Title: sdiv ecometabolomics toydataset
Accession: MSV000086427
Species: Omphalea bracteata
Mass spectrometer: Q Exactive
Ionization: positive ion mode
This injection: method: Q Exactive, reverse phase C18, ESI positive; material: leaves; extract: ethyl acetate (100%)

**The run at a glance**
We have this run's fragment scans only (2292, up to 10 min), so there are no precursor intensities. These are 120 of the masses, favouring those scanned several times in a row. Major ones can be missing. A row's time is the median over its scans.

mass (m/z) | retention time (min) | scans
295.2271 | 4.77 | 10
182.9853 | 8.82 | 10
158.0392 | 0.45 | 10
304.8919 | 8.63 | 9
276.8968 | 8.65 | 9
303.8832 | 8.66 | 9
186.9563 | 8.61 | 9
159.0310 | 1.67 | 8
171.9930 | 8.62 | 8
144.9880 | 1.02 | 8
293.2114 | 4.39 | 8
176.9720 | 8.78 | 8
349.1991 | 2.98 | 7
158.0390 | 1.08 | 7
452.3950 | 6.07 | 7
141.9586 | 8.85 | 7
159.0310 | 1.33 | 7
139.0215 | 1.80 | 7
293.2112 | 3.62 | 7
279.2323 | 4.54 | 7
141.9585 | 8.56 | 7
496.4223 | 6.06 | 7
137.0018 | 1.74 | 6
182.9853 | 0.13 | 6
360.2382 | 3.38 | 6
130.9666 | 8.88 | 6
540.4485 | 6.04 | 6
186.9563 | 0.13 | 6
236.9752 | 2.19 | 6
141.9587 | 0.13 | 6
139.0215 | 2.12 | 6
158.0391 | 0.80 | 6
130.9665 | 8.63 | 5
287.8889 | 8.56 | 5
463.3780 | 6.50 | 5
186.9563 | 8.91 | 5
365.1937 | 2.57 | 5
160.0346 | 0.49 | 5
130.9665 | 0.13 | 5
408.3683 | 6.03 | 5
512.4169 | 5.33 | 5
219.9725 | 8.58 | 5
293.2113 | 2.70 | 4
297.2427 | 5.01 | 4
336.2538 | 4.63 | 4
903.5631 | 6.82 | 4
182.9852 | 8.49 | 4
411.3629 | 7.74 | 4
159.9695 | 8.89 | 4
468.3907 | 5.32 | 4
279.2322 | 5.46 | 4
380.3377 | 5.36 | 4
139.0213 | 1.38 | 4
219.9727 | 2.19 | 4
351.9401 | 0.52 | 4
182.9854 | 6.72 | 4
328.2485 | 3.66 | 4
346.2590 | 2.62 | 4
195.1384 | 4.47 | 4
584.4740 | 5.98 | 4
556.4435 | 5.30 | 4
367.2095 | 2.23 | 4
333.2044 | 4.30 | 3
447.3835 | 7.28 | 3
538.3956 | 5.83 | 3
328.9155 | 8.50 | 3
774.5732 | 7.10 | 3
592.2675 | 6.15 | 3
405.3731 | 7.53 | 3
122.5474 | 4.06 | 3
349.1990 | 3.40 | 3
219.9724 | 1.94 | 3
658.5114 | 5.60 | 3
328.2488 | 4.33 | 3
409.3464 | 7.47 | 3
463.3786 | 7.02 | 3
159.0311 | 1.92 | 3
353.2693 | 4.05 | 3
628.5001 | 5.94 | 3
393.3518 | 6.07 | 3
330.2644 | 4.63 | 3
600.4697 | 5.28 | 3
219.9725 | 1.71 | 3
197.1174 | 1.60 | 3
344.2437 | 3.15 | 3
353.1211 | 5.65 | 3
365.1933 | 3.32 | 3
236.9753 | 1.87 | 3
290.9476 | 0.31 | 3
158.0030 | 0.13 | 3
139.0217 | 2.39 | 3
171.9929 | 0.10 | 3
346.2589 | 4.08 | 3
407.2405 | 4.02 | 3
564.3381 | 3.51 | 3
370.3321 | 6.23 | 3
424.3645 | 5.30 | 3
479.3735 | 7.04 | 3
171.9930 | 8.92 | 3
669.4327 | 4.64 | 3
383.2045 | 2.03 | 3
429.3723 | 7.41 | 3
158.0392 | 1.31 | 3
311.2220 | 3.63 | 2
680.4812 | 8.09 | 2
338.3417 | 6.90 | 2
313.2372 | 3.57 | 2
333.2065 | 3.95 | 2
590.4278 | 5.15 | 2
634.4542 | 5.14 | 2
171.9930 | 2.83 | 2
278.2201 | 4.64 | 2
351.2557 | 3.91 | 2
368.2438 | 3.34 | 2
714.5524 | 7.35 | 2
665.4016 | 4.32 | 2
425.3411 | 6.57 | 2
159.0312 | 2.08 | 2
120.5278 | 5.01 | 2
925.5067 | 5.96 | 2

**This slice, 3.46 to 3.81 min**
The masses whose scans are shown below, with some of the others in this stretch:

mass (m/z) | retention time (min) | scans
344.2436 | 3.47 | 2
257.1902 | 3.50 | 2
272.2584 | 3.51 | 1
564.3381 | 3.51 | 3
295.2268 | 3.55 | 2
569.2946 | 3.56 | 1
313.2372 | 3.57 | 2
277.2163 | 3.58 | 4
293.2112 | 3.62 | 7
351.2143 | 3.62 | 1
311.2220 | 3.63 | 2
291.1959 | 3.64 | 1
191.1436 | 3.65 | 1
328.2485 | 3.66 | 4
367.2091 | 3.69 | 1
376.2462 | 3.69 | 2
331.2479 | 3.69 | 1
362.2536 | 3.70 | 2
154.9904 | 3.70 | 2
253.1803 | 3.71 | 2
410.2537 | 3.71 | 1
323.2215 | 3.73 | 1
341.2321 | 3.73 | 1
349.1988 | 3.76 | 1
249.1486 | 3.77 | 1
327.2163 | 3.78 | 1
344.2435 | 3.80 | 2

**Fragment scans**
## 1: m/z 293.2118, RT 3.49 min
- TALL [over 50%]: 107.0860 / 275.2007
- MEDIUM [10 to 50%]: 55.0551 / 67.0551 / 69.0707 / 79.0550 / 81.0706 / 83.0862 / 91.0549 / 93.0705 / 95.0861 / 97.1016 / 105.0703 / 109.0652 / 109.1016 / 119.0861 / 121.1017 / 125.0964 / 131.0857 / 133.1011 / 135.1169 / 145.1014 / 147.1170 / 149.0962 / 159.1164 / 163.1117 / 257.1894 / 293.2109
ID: Ion formula C18H29O3+; adduct and structure open. Likely class: Fatty Acyls.
Fragment ions:
  293.2109 = C18H29O3+ (precursor)
  275.2007 = C18H27O2+ (loss of H2O)
  163.1117 = C11H15O+ (loss of C7H14O2)
  149.0962 = C10H13O+ (loss of C8H16O2)
  147.1170 = C11H15+ (loss of C7H14O3)
  145.1014 = C11H13+ (loss of C7H16O3)
  135.1169 = C10H15+ (loss of C8H14O3)
  133.1011 = C10H13+ (loss of C8H16O3)
  131.0857 = C10H11+ (loss of C8H18O3)
  125.0964 = C8H13O+ (loss of C10H16O2)
  121.1017 = C9H13+ (loss of C9H16O3)
  119.0861 = C9H11+ (loss of C9H18O3)
  109.1016 = C8H13+ (loss of C10H16O3)
  109.0652 = C7H9O+ (loss of C11H20O2)
  107.0860 = C8H11+ (loss of C10H18O3)
  105.0703 = C8H9+ (loss of C10H20O3)
  97.1016 = C7H13+ (loss of C11H16O3)
  95.0861 = C7H11+ (loss of C11H18O3)
  93.0705 = C7H9+
  91.0549 = C7H7+
  83.0862 = C6H11+
  81.0706 = C6H9+
  79.0550 = C6H7+
  69.0707 = C5H9+
  67.0551 = C5H7+
  55.0551 = C4H7+

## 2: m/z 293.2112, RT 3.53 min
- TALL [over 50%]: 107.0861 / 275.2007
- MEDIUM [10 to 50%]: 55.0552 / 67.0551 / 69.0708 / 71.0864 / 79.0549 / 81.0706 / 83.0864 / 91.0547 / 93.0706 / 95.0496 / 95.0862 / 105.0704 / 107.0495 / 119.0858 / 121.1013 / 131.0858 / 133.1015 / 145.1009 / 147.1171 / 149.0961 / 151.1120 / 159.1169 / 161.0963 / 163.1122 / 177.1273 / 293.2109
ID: Ion formula C18H29O3+; adduct and structure open. Likely class: Fatty Acyls.
Fragment ions:
  293.2109 = C18H29O3+ (precursor)
  275.2007 = C18H27O2+ (loss of H2O)
  177.1273 = C12H17O+ (loss of C6H12O2)
  163.1122 = C11H15O+ (loss of C7H14O2)
  161.0963 = C11H13O+ (loss of C7H16O2)
  159.1169 = C12H15+ (loss of C6H14O3)
  151.1120 = C10H15O+ (loss of C8H14O2)
  149.0961 = C10H13O+ (loss of C8H16O2)
  147.1171 = C11H15+ (loss of C7H14O3)
  145.1009 = C11H13+ (loss of C7H16O3)
  133.1015 = C10H13+ (loss of C8H16O3)
  131.0858 = C10H11+ (loss of C8H18O3)
  121.1013 = C9H13+ (loss of C9H16O3)
  119.0858 = C9H11+ (loss of C9H18O3)
  107.0861 = C8H11+ (loss of C10H18O3)
  107.0495 = C7H7O+ (loss of C11H22O2)
  105.0704 = C8H9+ (loss of C10H20O3)
  95.0862 = C7H11+ (loss of C11H18O3)
  95.0496 = C6H7O+ (loss of C12H22O2)
  93.0706 = C7H9+
  91.0547 = C7H7+
  83.0864 = C6H11+
  81.0706 = C6H9+
  79.0549 = C6H7+
  71.0864 = C5H11+
  69.0708 = C5H9+
  67.0551 = C5H7+
  55.0552 = C4H7+

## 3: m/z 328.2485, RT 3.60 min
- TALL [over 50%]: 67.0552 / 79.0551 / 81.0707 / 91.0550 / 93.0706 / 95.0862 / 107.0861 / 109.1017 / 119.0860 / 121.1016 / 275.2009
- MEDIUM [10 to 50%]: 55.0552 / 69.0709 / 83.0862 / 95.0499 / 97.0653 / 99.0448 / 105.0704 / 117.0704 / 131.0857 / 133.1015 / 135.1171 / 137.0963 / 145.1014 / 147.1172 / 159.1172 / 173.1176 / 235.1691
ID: Likely formula C18H30O4 ([M+NH4]+, ion C18H34NO4+).
Fragment ions:
  275.2009 = C18H27O2+ (loss of 2 H2O + NH3)
  235.1691 = C15H23O2+
  173.1176 = C9H17O3+ (loss of C9H17NO)
  159.1172 = C12H15+
  147.1172 = C11H15+
  145.1014 = C11H13+
  137.0963 = C9H13O+ (loss of C9H21NO3)
  135.1171 = C10H15+ (loss of C8H19NO4)
  133.1015 = C10H13+
  131.0857 = C10H11+
  121.1016 = C9H13+
  119.0860 = C9H11+
  117.0704 = C9H9+
  109.1017 = C8H13+
  107.0861 = C8H11+
  105.0704 = C8H9+
  99.0448 = C5H7O2+
  97.0653 = C6H9O+
  95.0862 = C7H11+
  95.0499 = C6H7O+
  93.0706 = C7H9+
  91.0550 = C7H7+
  83.0862 = C6H11+
  81.0707 = C6H9+
  79.0551 = C6H7+
  69.0709 = C5H9+
  67.0552 = C5H7+
  55.0552 = C4H7+

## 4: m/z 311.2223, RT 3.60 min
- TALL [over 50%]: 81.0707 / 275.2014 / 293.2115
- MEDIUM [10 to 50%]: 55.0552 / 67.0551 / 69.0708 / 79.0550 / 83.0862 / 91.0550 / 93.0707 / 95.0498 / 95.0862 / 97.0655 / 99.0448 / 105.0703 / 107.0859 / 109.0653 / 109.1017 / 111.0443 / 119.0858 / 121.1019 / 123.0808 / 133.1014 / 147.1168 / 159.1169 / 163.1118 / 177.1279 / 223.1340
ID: Elutes with scan 3, and the two masses fit one molecule, C18H30O4, as [M+NH4]+ there and [M+H]+ here. That would make the ion C18H31O4+.
Fragment ions:
  293.2115 = C18H29O3+ (loss of H2O)
  275.2014 = C18H27O2+ (loss of 2 H2O)
  223.1340 = C13H19O3+ (loss of C5H12O)
  177.1279 = C12H17O+ (loss of C6H14O3)
  163.1118 = C11H15O+ (loss of C7H16O3)
  159.1169 = C12H15+
  147.1168 = C11H15+ (loss of C7H16O4)
  133.1014 = C10H13+ (loss of C8H18O4)
  123.0808 = C8H11O+ (loss of C10H20O3)
  121.1019 = C9H13+ (loss of C9H18O4)
  119.0858 = C9H11+ (loss of C9H20O4)
  111.0443 = C6H7O2+
  109.1017 = C8H13+
  109.0653 = C7H9O+
  107.0859 = C8H11+
  105.0703 = C8H9+
  99.0448 = C5H7O2+
  97.0655 = C6H9O+
  95.0862 = C7H11+
  95.0498 = C6H7O+
  93.0707 = C7H9+
  91.0550 = C7H7+
  83.0862 = C6H11+
  81.0707 = C6H9+
  79.0550 = C6H7+
  69.0708 = C5H9+
  67.0551 = C5H7+
  55.0552 = C4H7+

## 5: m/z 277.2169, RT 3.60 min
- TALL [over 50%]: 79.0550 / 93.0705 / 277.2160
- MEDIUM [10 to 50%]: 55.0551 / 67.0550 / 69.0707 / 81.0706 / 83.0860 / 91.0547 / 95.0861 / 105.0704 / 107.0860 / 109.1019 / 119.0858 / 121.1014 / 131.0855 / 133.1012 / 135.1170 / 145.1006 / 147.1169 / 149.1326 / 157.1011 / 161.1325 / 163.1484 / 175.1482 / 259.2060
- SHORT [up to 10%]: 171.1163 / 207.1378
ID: Ion formula C18H29O2+; adduct and structure open.
Fragment ions:
  277.2160 = C18H29O2+ (precursor)
  259.2060 = C18H27O+ (loss of H2O)
  207.1378 = C13H19O2+ (loss of C5H10)
  175.1482 = C13H19+ (loss of C5H10O2)
  163.1484 = C12H19+ (loss of C6H10O2)
  161.1325 = C12H17+ (loss of C6H12O2)
  149.1326 = C11H17+ (loss of C7H12O2)
  147.1169 = C11H15+ (loss of C7H14O2)
  135.1170 = C10H15+ (loss of C8H14O2)
  133.1012 = C10H13+ (loss of C8H16O2)
  131.0855 = C10H11+ (loss of C8H18O2)
  121.1014 = C9H13+ (loss of C9H16O2)
  119.0858 = C9H11+ (loss of C9H18O2)
  109.1019 = C8H13+ (loss of C10H16O2)
  107.0860 = C8H11+ (loss of C10H18O2)
  105.0704 = C8H9+ (loss of C10H20O2)
  95.0861 = C7H11+ (loss of C11H18O2)
  93.0705 = C7H9+ (loss of C11H20O2)
  91.0547 = C7H7+ (loss of C11H22O2)
  83.0860 = C6H11+ (loss of C12H18O2)
  81.0706 = C6H9+ (loss of C12H20O2)
  79.0550 = C6H7+ (loss of C12H22O2)
  69.0707 = C5H9+
  67.0550 = C5H7+
  55.0551 = C4H7+

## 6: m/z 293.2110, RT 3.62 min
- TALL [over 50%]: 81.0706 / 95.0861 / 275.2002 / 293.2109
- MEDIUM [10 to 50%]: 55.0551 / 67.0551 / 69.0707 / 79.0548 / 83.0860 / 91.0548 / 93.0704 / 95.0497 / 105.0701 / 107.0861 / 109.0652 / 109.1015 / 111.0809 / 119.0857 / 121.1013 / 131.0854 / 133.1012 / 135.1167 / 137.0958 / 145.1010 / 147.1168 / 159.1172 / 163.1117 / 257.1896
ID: Appears at about the same time as scan 3, and the two masses fit one molecule, C18H30O4, as [M+NH4]+ there and [M+H-H2O]+ here. The ion is then C18H29O3+.
Fragment ions:
  293.2109 = C18H29O3+ (precursor)
  163.1117 = C11H15O+ (loss of C7H14O2)
  159.1172 = C12H15+ (loss of C6H14O3)
  147.1168 = C11H15+ (loss of C7H14O3)
  145.1010 = C11H13+ (loss of C7H16O3)
  137.0958 = C9H13O+ (loss of C9H16O2)
  135.1167 = C10H15+ (loss of C8H14O3)
  133.1012 = C10H13+ (loss of C8H16O3)
  131.0854 = C10H11+ (loss of C8H18O3)
  121.1013 = C9H13+ (loss of C9H16O3)
  119.0857 = C9H11+ (loss of C9H18O3)
  111.0809 = C7H11O+ (loss of C11H18O2)
  109.1015 = C8H13+ (loss of C10H16O3)
  109.0652 = C7H9O+ (loss of C11H20O2)
  107.0861 = C8H11+ (loss of C10H18O3)
  105.0701 = C8H9+ (loss of C10H20O3)
  95.0861 = C7H11+ (loss of C11H18O3)
  95.0497 = C6H7O+ (loss of C12H22O2)
  93.0704 = C7H9+
  91.0548 = C7H7+
  83.0860 = C6H11+
  81.0706 = C6H9+
  79.0548 = C6H7+
  69.0707 = C5H9+
  67.0551 = C5H7+
  55.0551 = C4H7+

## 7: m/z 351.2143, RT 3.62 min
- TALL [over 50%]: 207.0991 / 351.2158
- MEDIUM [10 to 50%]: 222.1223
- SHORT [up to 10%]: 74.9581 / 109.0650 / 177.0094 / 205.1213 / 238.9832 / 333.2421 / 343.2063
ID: Likely formula C18H32O5 ([M+Na]+, ion C18H32NaO5+). A better scan would help confirm this.
Fragment ions:
  351.2158 = C18H32NaO5+ (precursor)
  207.0991 = C10H16NaO3+ (loss of C8H16O2)
  205.1213 = C11H18NaO2+ (loss of C7H14O3)
  109.0650 = C7H9O+

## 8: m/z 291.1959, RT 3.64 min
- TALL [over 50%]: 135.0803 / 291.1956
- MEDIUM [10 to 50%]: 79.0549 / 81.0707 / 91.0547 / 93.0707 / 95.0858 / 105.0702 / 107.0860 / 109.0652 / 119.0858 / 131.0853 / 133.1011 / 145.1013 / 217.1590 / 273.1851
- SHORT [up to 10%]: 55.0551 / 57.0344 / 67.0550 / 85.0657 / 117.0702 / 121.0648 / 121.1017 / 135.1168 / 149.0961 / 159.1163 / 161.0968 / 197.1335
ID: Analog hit: FA 18:3;O2 | [M+H-H2O]+ | delta -2.0157 | -H2. (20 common, 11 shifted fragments) That gives C18H27O3+. The formula is firmer than the structure.
Fragment ions:
  291.1956 = C18H27O3+ (precursor)
  273.1851 = C18H25O2+ (loss of H2O)
  161.0968 = C11H13O+ (loss of C7H14O2)
  149.0961 = C10H13O+ (loss of C8H14O2)
  145.1013 = C11H13+ (loss of C7H14O3)
  135.1168 = C10H15+ (loss of C8H12O3)
  135.0803 = C9H11O+ (loss of C9H16O2)
  133.1011 = C10H13+ (loss of C8H14O3)
  131.0853 = C10H11+ (loss of C8H16O3)
  121.1017 = C9H13+ (loss of C9H14O3)
  121.0648 = C8H9O+ (loss of C10H18O2)
  119.0858 = C9H11+ (loss of C9H16O3)
  117.0702 = C9H9+ (loss of C9H18O3)
  109.0652 = C7H9O+ (loss of C11H18O2)
  107.0860 = C8H11+ (loss of C10H16O3)
  105.0702 = C8H9+ (loss of C10H18O3)
  95.0858 = C7H11+ (loss of C11H16O3)
  93.0707 = C7H9+ (loss of C11H18O3)
  91.0547 = C7H7+
  85.0657 = C5H9O+
  81.0707 = C6H9+
  79.0549 = C6H7+
  67.0550 = C5H7+
  57.0344 = C3H5O+
  55.0551 = C4H7+

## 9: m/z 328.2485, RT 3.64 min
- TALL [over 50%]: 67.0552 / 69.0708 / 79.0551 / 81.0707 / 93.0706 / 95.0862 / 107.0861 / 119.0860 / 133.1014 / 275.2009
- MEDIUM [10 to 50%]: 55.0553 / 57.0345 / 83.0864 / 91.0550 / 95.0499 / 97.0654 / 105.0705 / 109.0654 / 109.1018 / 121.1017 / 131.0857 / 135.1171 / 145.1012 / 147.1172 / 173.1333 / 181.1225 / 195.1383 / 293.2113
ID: Likely formula C18H30O4 ([M+NH4]+, ion C18H34NO4+).
Fragment ions:
  293.2113 = C18H29O3+ (loss of H2O + NH3)
  275.2009 = C18H27O2+ (loss of 2 H2O + NH3)
  195.1383 = C12H19O2+ (loss of C6H15NO2)
  181.1225 = C11H17O2+ (loss of C7H17NO2)
  173.1333 = C13H17+
  147.1172 = C11H15+
  145.1012 = C11H13+
  135.1171 = C10H15+ (loss of C8H19NO4)
  133.1014 = C10H13+
  131.0857 = C10H11+
  121.1017 = C9H13+
  119.0860 = C9H11+
  109.1018 = C8H13+
  109.0654 = C7H9O+
  107.0861 = C8H11+
  105.0705 = C8H9+
  97.0654 = C6H9O+
  95.0862 = C7H11+
  95.0499 = C6H7O+
  93.0706 = C7H9+
  91.0550 = C7H7+
  83.0864 = C6H11+
  81.0707 = C6H9+
  79.0551 = C6H7+
  69.0708 = C5H9+
  67.0552 = C5H7+
  57.0345 = C3H5O+
  55.0553 = C4H7+

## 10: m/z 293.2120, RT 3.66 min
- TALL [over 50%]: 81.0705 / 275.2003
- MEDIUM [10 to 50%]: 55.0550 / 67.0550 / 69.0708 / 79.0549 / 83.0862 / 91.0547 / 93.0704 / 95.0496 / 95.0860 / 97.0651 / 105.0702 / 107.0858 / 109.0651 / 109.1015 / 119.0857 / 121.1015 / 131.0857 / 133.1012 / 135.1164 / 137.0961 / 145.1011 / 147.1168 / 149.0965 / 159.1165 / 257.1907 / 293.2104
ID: Elutes with scan 3, and together they fit one molecule, C18H30O4, as [M+NH4]+ there and [M+H-H2O]+ here. That would make the ion C18H29O3+.
Fragment ions:
  293.2104 = C18H29O3+ (precursor)
  275.2003 = C18H27O2+ (loss of H2O)
  257.1907 = C18H25O+ (loss of 2 H2O)
  159.1165 = C12H15+ (loss of C6H14O3)
  149.0965 = C10H13O+ (loss of C8H16O2)
  147.1168 = C11H15+ (loss of C7H14O3)
  145.1011 = C11H13+ (loss of C7H16O3)
  137.0961 = C9H13O+ (loss of C9H16O2)
  135.1164 = C10H15+ (loss of C8H14O3)
  133.1012 = C10H13+ (loss of C8H16O3)
  131.0857 = C10H11+ (loss of C8H18O3)
  121.1015 = C9H13+ (loss of C9H16O3)
  119.0857 = C9H11+ (loss of C9H18O3)
  109.1015 = C8H13+ (loss of C10H16O3)
  109.0651 = C7H9O+ (loss of C11H20O2)
  107.0858 = C8H11+ (loss of C10H18O3)
  105.0702 = C8H9+ (loss of C10H20O3)
  97.0651 = C6H9O+ (loss of C12H20O2)
  95.0860 = C7H11+ (loss of C11H18O3)
  95.0496 = C6H7O+ (loss of C12H22O2)
  93.0704 = C7H9+
  91.0547 = C7H7+
  83.0862 = C6H11+
  81.0705 = C6H9+
  79.0549 = C6H7+
  69.0708 = C5H9+
  67.0550 = C5H7+
  55.0550 = C4H7+

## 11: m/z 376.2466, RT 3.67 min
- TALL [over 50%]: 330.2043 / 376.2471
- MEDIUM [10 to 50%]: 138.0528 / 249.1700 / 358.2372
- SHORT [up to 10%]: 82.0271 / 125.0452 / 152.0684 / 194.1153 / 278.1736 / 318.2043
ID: Precursor loses H2O to 358.2372. Formula candidates: C20H35NNaO4+, score 0.10.

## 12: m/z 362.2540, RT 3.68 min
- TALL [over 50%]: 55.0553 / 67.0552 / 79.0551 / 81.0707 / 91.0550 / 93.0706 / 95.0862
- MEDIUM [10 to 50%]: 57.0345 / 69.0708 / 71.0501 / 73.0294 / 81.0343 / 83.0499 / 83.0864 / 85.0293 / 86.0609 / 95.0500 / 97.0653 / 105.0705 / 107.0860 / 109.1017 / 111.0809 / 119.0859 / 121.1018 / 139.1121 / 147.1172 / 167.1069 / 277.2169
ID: Ion formula C18H36NO6+; adduct and structure open.
Fragment ions:
  167.1069 = C10H15O2+
  147.1172 = C11H15+
  139.1121 = C9H15O+
  121.1018 = C9H13+
  119.0859 = C9H11+
  111.0809 = C7H11O+
  109.1017 = C8H13+
  107.0860 = C8H11+
  105.0705 = C8H9+
  97.0653 = C6H9O+
  95.0862 = C7H11+
  95.0500 = C6H7O+
  93.0706 = C7H9+
  91.0550 = C7H7+
  85.0293 = C4H5O2+
  83.0864 = C6H11+
  83.0499 = C5H7O+
  81.0707 = C6H9+
  81.0343 = C5H5O+
  79.0551 = C6H7+
  73.0294 = C3H5O2+
  71.0501 = C4H7O+
  69.0708 = C5H9+
  67.0552 = C5H7+
  57.0345 = C3H5O+
  55.0553 = C4H7+

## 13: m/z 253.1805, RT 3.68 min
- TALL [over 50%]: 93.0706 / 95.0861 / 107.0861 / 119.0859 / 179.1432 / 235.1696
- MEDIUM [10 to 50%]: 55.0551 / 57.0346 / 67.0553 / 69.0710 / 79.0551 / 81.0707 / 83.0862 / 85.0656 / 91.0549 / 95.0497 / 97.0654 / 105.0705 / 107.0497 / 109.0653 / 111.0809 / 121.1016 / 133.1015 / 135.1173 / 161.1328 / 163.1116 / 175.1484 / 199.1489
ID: Ion formula C15H25O3+; adduct and structure open.
Fragment ions:
  235.1696 = C15H23O2+ (loss of H2O)
  199.1489 = C15H19+ (loss of 3 H2O)
  179.1432 = C12H19O+ (loss of C3H6O2)
  175.1484 = C13H19+ (loss of C2H6O3)
  163.1116 = C11H15O+ (loss of C4H10O2)
  161.1328 = C12H17+ (loss of C3H8O3)
  135.1173 = C10H15+ (loss of C5H10O3)
  133.1015 = C10H13+ (loss of C5H12O3)
  121.1016 = C9H13+ (loss of C6H12O3)
  119.0859 = C9H11+ (loss of C6H14O3)
  111.0809 = C7H11O+ (loss of C8H14O2)
  109.0653 = C7H9O+ (loss of C8H16O2)
  107.0861 = C8H11+ (loss of C7H14O3)
  107.0497 = C7H7O+ (loss of C8H18O2)
  105.0705 = C8H9+ (loss of C7H16O3)
  97.0654 = C6H9O+ (loss of C9H16O2)
  95.0861 = C7H11+ (loss of C8H14O3)
  95.0497 = C6H7O+ (loss of C9H18O2)
  93.0706 = C7H9+ (loss of C8H16O3)
  91.0549 = C7H7+ (loss of C8H18O3)
  85.0656 = C5H9O+ (loss of C10H16O2)
  83.0862 = C6H11+ (loss of C9H14O3)
  81.0707 = C6H9+ (loss of C9H16O3)
  79.0551 = C6H7+ (loss of C9H18O3)
  69.0710 = C5H9+ (loss of C10H16O3)
  67.0553 = C5H7+ (loss of C10H18O3)
  57.0346 = C3H5O+ (loss of C12H20O2)
  55.0551 = C4H7+ (loss of C11H18O3)

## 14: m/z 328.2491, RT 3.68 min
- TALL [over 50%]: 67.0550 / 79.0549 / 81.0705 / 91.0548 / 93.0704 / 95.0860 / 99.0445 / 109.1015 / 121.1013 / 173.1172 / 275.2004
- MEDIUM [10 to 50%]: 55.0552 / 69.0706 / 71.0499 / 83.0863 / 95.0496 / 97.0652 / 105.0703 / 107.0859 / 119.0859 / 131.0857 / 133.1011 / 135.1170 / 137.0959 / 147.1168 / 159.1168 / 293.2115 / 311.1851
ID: Ion formula C18H34NO4+; adduct and structure open.
Fragment ions:
  293.2115 = C18H29O3+ (loss of H2O + NH3)
  275.2004 = C18H27O2+ (loss of 2 H2O + NH3)
  173.1172 = C9H17O3+ (loss of C9H17NO)
  159.1168 = C12H15+
  147.1168 = C11H15+
  137.0959 = C9H13O+ (loss of C9H21NO3)
  135.1170 = C10H15+ (loss of C8H19NO4)
  133.1011 = C10H13+
  131.0857 = C10H11+
  121.1013 = C9H13+
  119.0859 = C9H11+
  109.1015 = C8H13+
  107.0859 = C8H11+
  105.0703 = C8H9+
  99.0445 = C5H7O2+
  97.0652 = C6H9O+
  95.0860 = C7H11+
  95.0496 = C6H7O+
  93.0704 = C7H9+
  91.0548 = C7H7+
  83.0863 = C6H11+
  81.0705 = C6H9+
  79.0549 = C6H7+
  71.0499 = C4H7O+
  69.0706 = C5H9+
  67.0550 = C5H7+
  55.0552 = C4H7+

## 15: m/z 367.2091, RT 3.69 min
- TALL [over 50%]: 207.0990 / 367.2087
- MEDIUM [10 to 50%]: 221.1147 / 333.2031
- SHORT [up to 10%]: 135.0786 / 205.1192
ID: Ion formula probably C18H32NaO6+.
Candidates for C18H32O6 [M+Na]+, with the chance of each:
  CCCCCC(OO)C1CC(C=CCCCCCCC(=O)O)OO1 (in silico): 14%
  other: 86%
Fragment ions:
  367.2087 = C18H32NaO6+ (precursor)
  221.1147 = C11H18NaO3+ (loss of C7H14O3)
  207.0990 = C10H16NaO3+ (loss of C8H16O3)
  135.0786 = C7H12NaO+

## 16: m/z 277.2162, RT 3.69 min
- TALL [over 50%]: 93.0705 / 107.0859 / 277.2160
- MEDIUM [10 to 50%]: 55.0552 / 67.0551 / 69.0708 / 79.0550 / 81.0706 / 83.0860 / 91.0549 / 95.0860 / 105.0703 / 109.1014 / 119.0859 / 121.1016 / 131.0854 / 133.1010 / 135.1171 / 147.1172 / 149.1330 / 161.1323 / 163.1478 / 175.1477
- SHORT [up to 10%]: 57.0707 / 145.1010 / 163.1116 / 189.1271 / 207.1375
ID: Ion formula C18H29O2+; adduct and structure open.
Fragment ions:
  277.2160 = C18H29O2+ (precursor)
  163.1478 = C12H19+ (loss of C6H10O2)
  163.1116 = C11H15O+ (loss of C7H14O)
  161.1323 = C12H17+ (loss of C6H12O2)
  149.1330 = C11H17+ (loss of C7H12O2)
  147.1172 = C11H15+ (loss of C7H14O2)
  145.1010 = C11H13+ (loss of C7H16O2)
  135.1171 = C10H15+ (loss of C8H14O2)
  133.1010 = C10H13+ (loss of C8H16O2)
  131.0854 = C10H11+ (loss of C8H18O2)
  121.1016 = C9H13+ (loss of C9H16O2)
  119.0859 = C9H11+ (loss of C9H18O2)
  109.1014 = C8H13+ (loss of C10H16O2)
  107.0859 = C8H11+ (loss of C10H18O2)
  105.0703 = C8H9+ (loss of C10H20O2)
  95.0860 = C7H11+ (loss of C11H18O2)
  93.0705 = C7H9+ (loss of C11H20O2)
  91.0549 = C7H7+ (loss of C11H22O2)
  83.0860 = C6H11+ (loss of C12H18O2)
  81.0706 = C6H9+ (loss of C12H20O2)
  79.0550 = C6H7+ (loss of C12H22O2)
  69.0708 = C5H9+
  67.0551 = C5H7+
  57.0707 = C4H9+
  55.0552 = C4H7+

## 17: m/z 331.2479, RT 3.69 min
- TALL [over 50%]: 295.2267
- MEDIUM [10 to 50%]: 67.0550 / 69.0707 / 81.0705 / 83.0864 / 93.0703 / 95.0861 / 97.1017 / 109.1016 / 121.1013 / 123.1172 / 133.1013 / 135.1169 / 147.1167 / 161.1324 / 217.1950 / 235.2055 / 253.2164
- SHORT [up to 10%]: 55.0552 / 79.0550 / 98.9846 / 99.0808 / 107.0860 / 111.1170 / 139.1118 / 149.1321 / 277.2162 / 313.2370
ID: Likely formula C18H34O5 ([M+H]+, ion C18H35O5+).
Fragment ions:
  295.2267 = C18H31O3+ (loss of 2 H2O)
  277.2162 = C18H29O2+ (loss of 3 H2O)
  253.2164 = C16H29O2+ (loss of C2H6O3)
  235.2055 = C16H27O+
  217.1950 = C16H25+
  161.1324 = C12H17+
  147.1167 = C11H15+
  139.1118 = C9H15O+ (loss of C9H20O4)
  135.1169 = C10H15+
  133.1013 = C10H13+
  123.1172 = C9H15+
  121.1013 = C9H13+
  111.1170 = C8H15+
  109.1016 = C8H13+
  107.0860 = C8H11+
  97.1017 = C7H13+
  95.0861 = C7H11+
  93.0703 = C7H9+
  83.0864 = C6H11+
  81.0705 = C6H9+
  79.0550 = C6H7+
  69.0707 = C5H9+
  67.0550 = C5H7+
  55.0552 = C4H7+

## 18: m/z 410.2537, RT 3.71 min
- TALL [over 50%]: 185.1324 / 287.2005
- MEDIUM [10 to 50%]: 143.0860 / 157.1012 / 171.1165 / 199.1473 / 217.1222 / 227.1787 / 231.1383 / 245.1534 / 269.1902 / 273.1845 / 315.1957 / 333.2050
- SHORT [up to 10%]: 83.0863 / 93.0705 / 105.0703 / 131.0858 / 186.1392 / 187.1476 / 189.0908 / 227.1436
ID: Likely formula C22H32O6 ([M+NH4]+, ion C22H36NO6+).
Fragment ions:
  315.1957 = C20H27O3+
  287.2005 = C19H27O2+ (loss of C3H9NO4)
  269.1902 = C19H25O+
  245.1534 = C16H21O2+ (loss of C6H15NO4)
  231.1383 = C15H19O2+ (loss of C7H17NO4)
  217.1222 = C14H17O2+ (loss of C8H19NO4)
  185.1324 = C14H17+
  157.1012 = C12H13+
  143.0860 = C11H11+
  131.0858 = C10H11+

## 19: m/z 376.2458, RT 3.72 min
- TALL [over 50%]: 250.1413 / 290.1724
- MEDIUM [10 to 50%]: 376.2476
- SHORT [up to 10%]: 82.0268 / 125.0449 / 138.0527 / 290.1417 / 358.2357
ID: Ion formula C20H35NNaO4+; adduct and structure open. This ion alone may not settle the call.
Fragment ions:
  376.2476 = C20H35NNaO4+ (precursor)
  358.2357 = C20H33NNaO3+ (loss of H2O)
  290.1724 = C15H25NNaO3+ (loss of C5H10O)
  250.1413 = C12H21NNaO3+ (loss of C8H14O)
  138.0527 = C5H9NNaO2+
  82.0268 = C2H5NNaO+

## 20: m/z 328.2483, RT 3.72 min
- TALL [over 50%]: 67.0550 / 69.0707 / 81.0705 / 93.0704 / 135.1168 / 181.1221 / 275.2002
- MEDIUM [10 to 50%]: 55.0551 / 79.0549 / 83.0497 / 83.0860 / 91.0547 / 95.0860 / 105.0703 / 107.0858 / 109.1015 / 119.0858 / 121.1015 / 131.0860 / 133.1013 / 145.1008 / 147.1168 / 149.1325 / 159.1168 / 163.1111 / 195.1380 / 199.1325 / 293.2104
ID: Likely formula C18H30O4 ([M+NH4]+, ion C18H34NO4+).
Fragment ions:
  195.1380 = C12H19O2+ (loss of C6H15NO2)
  181.1221 = C11H17O2+ (loss of C7H17NO2)
  159.1168 = C12H15+
  149.1325 = C11H17+ (loss of C7H17NO4)
  147.1168 = C11H15+
  145.1008 = C11H13+
  135.1168 = C10H15+ (loss of C8H19NO4)
  133.1013 = C10H13+
  131.0860 = C10H11+
  121.1015 = C9H13+
  119.0858 = C9H11+
  109.1015 = C8H13+
  107.0858 = C8H11+
  105.0703 = C8H9+
  95.0860 = C7H11+
  93.0704 = C7H9+
  91.0547 = C7H7+
  83.0860 = C6H11+
  83.0497 = C5H7O+
  81.0705 = C6H9+
  79.0549 = C6H7+
  69.0707 = C5H9+
  67.0550 = C5H7+
  55.0551 = C4H7+

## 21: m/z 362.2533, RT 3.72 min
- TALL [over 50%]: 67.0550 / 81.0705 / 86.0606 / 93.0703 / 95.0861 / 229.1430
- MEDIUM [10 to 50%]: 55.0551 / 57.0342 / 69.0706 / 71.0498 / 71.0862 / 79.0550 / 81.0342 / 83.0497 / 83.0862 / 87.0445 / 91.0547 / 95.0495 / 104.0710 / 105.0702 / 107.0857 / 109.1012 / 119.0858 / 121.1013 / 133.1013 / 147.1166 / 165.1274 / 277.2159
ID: Ion formula probably C18H36NO6+. This ion alone may not settle the call.
Fragment ions:
  165.1274 = C11H17O+
  147.1166 = C11H15+
  133.1013 = C10H13+
  121.1013 = C9H13+
  119.0858 = C9H11+
  109.1012 = C8H13+
  107.0857 = C8H11+
  105.0702 = C8H9+
  104.0710 = C4H10NO2+
  95.0861 = C7H11+
  95.0495 = C6H7O+
  93.0703 = C7H9+
  91.0547 = C7H7+
  87.0445 = C4H7O2+
  86.0606 = C4H8NO+
  83.0862 = C6H11+
  83.0497 = C5H7O+
  81.0705 = C6H9+
  81.0342 = C5H5O+
  79.0550 = C6H7+
  71.0862 = C5H11+
  71.0498 = C4H7O+
  69.0706 = C5H9+
  67.0550 = C5H7+
  57.0342 = C3H5O+
  55.0551 = C4H7+

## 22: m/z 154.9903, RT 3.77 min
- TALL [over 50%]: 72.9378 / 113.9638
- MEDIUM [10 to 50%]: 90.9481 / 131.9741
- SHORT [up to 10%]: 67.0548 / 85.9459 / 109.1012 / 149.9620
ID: Likely inorganic or metal-containing ion.

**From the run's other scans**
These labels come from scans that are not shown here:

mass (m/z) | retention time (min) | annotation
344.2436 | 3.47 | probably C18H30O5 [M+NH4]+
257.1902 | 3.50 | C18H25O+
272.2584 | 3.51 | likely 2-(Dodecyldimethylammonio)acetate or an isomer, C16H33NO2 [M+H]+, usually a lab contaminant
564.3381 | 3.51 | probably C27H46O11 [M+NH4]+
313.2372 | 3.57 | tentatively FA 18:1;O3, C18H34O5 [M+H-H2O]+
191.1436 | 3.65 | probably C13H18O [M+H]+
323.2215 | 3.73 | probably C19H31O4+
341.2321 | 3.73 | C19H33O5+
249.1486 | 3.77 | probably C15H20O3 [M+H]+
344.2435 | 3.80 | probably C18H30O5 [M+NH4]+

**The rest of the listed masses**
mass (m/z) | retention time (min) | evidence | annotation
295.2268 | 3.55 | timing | probably [M+H-2H2O]+ of the molecule that gives 313.2372 (tentatively FA 18:1;O3)
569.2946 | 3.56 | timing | probably [M+Na]+ of the molecule that gives 564.3381 (C27H46O11)
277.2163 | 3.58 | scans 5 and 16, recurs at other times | C18H29O2+ (perhaps background, or a peak's tail)
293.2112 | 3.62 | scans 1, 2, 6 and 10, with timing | probably [M+H-H2O]+ of the molecule that gives 328.2485 (C18H30O4)
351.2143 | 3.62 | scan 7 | probably C18H32O5 [M+Na]+
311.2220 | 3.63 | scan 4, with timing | probably [M+H]+ of the molecule that gives 328.2485 (C18H30O4)
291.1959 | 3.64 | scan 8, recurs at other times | C18H27O3+ (perhaps background, or a peak's tail)
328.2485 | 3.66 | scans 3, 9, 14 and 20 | probably C18H30O4 [M+NH4]+
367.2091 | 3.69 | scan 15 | tentatively C18H32NaO6+
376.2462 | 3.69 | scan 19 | probably C20H35NNaO4+
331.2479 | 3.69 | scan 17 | probably C18H34O5 [M+H]+
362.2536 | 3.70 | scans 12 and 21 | C18H36NO6+
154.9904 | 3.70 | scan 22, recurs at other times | probably an inorganic or metal-containing ion (perhaps background, or a peak's tail)
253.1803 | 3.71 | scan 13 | C15H25O3+
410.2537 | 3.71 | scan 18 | probably C22H32O6 [M+NH4]+
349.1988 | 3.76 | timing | probably [M+Na]+ of the molecule that gives 344.2435 (C18H30O5)
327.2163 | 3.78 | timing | probably [M+H]+ of the molecule that gives 344.2435 (C18H30O5)

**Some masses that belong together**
- At 3.51 min, 2 masses probably come from one molecule, C27H46O11: 564.3381 [M+NH4]+ and 569.2946 [M+Na]+.
- At 3.57 min, 2 masses probably come from one molecule, tentatively FA 18:1;O3 (C18H34O5): 313.2372 [M+H-H2O]+ and 295.2268 [M+H-2H2O]+.
- At 3.66 min, 3 masses probably come from one molecule, C18H30O4: 328.2485 [M+NH4]+, 311.2220 [M+H]+ and 293.2112 [M+H-H2O]+.
- At 3.80 min, 3 masses probably come from one molecule, C18H30O5: 344.2435 [M+NH4]+, 327.2163 [M+H]+ and 349.1988 [M+Na]+.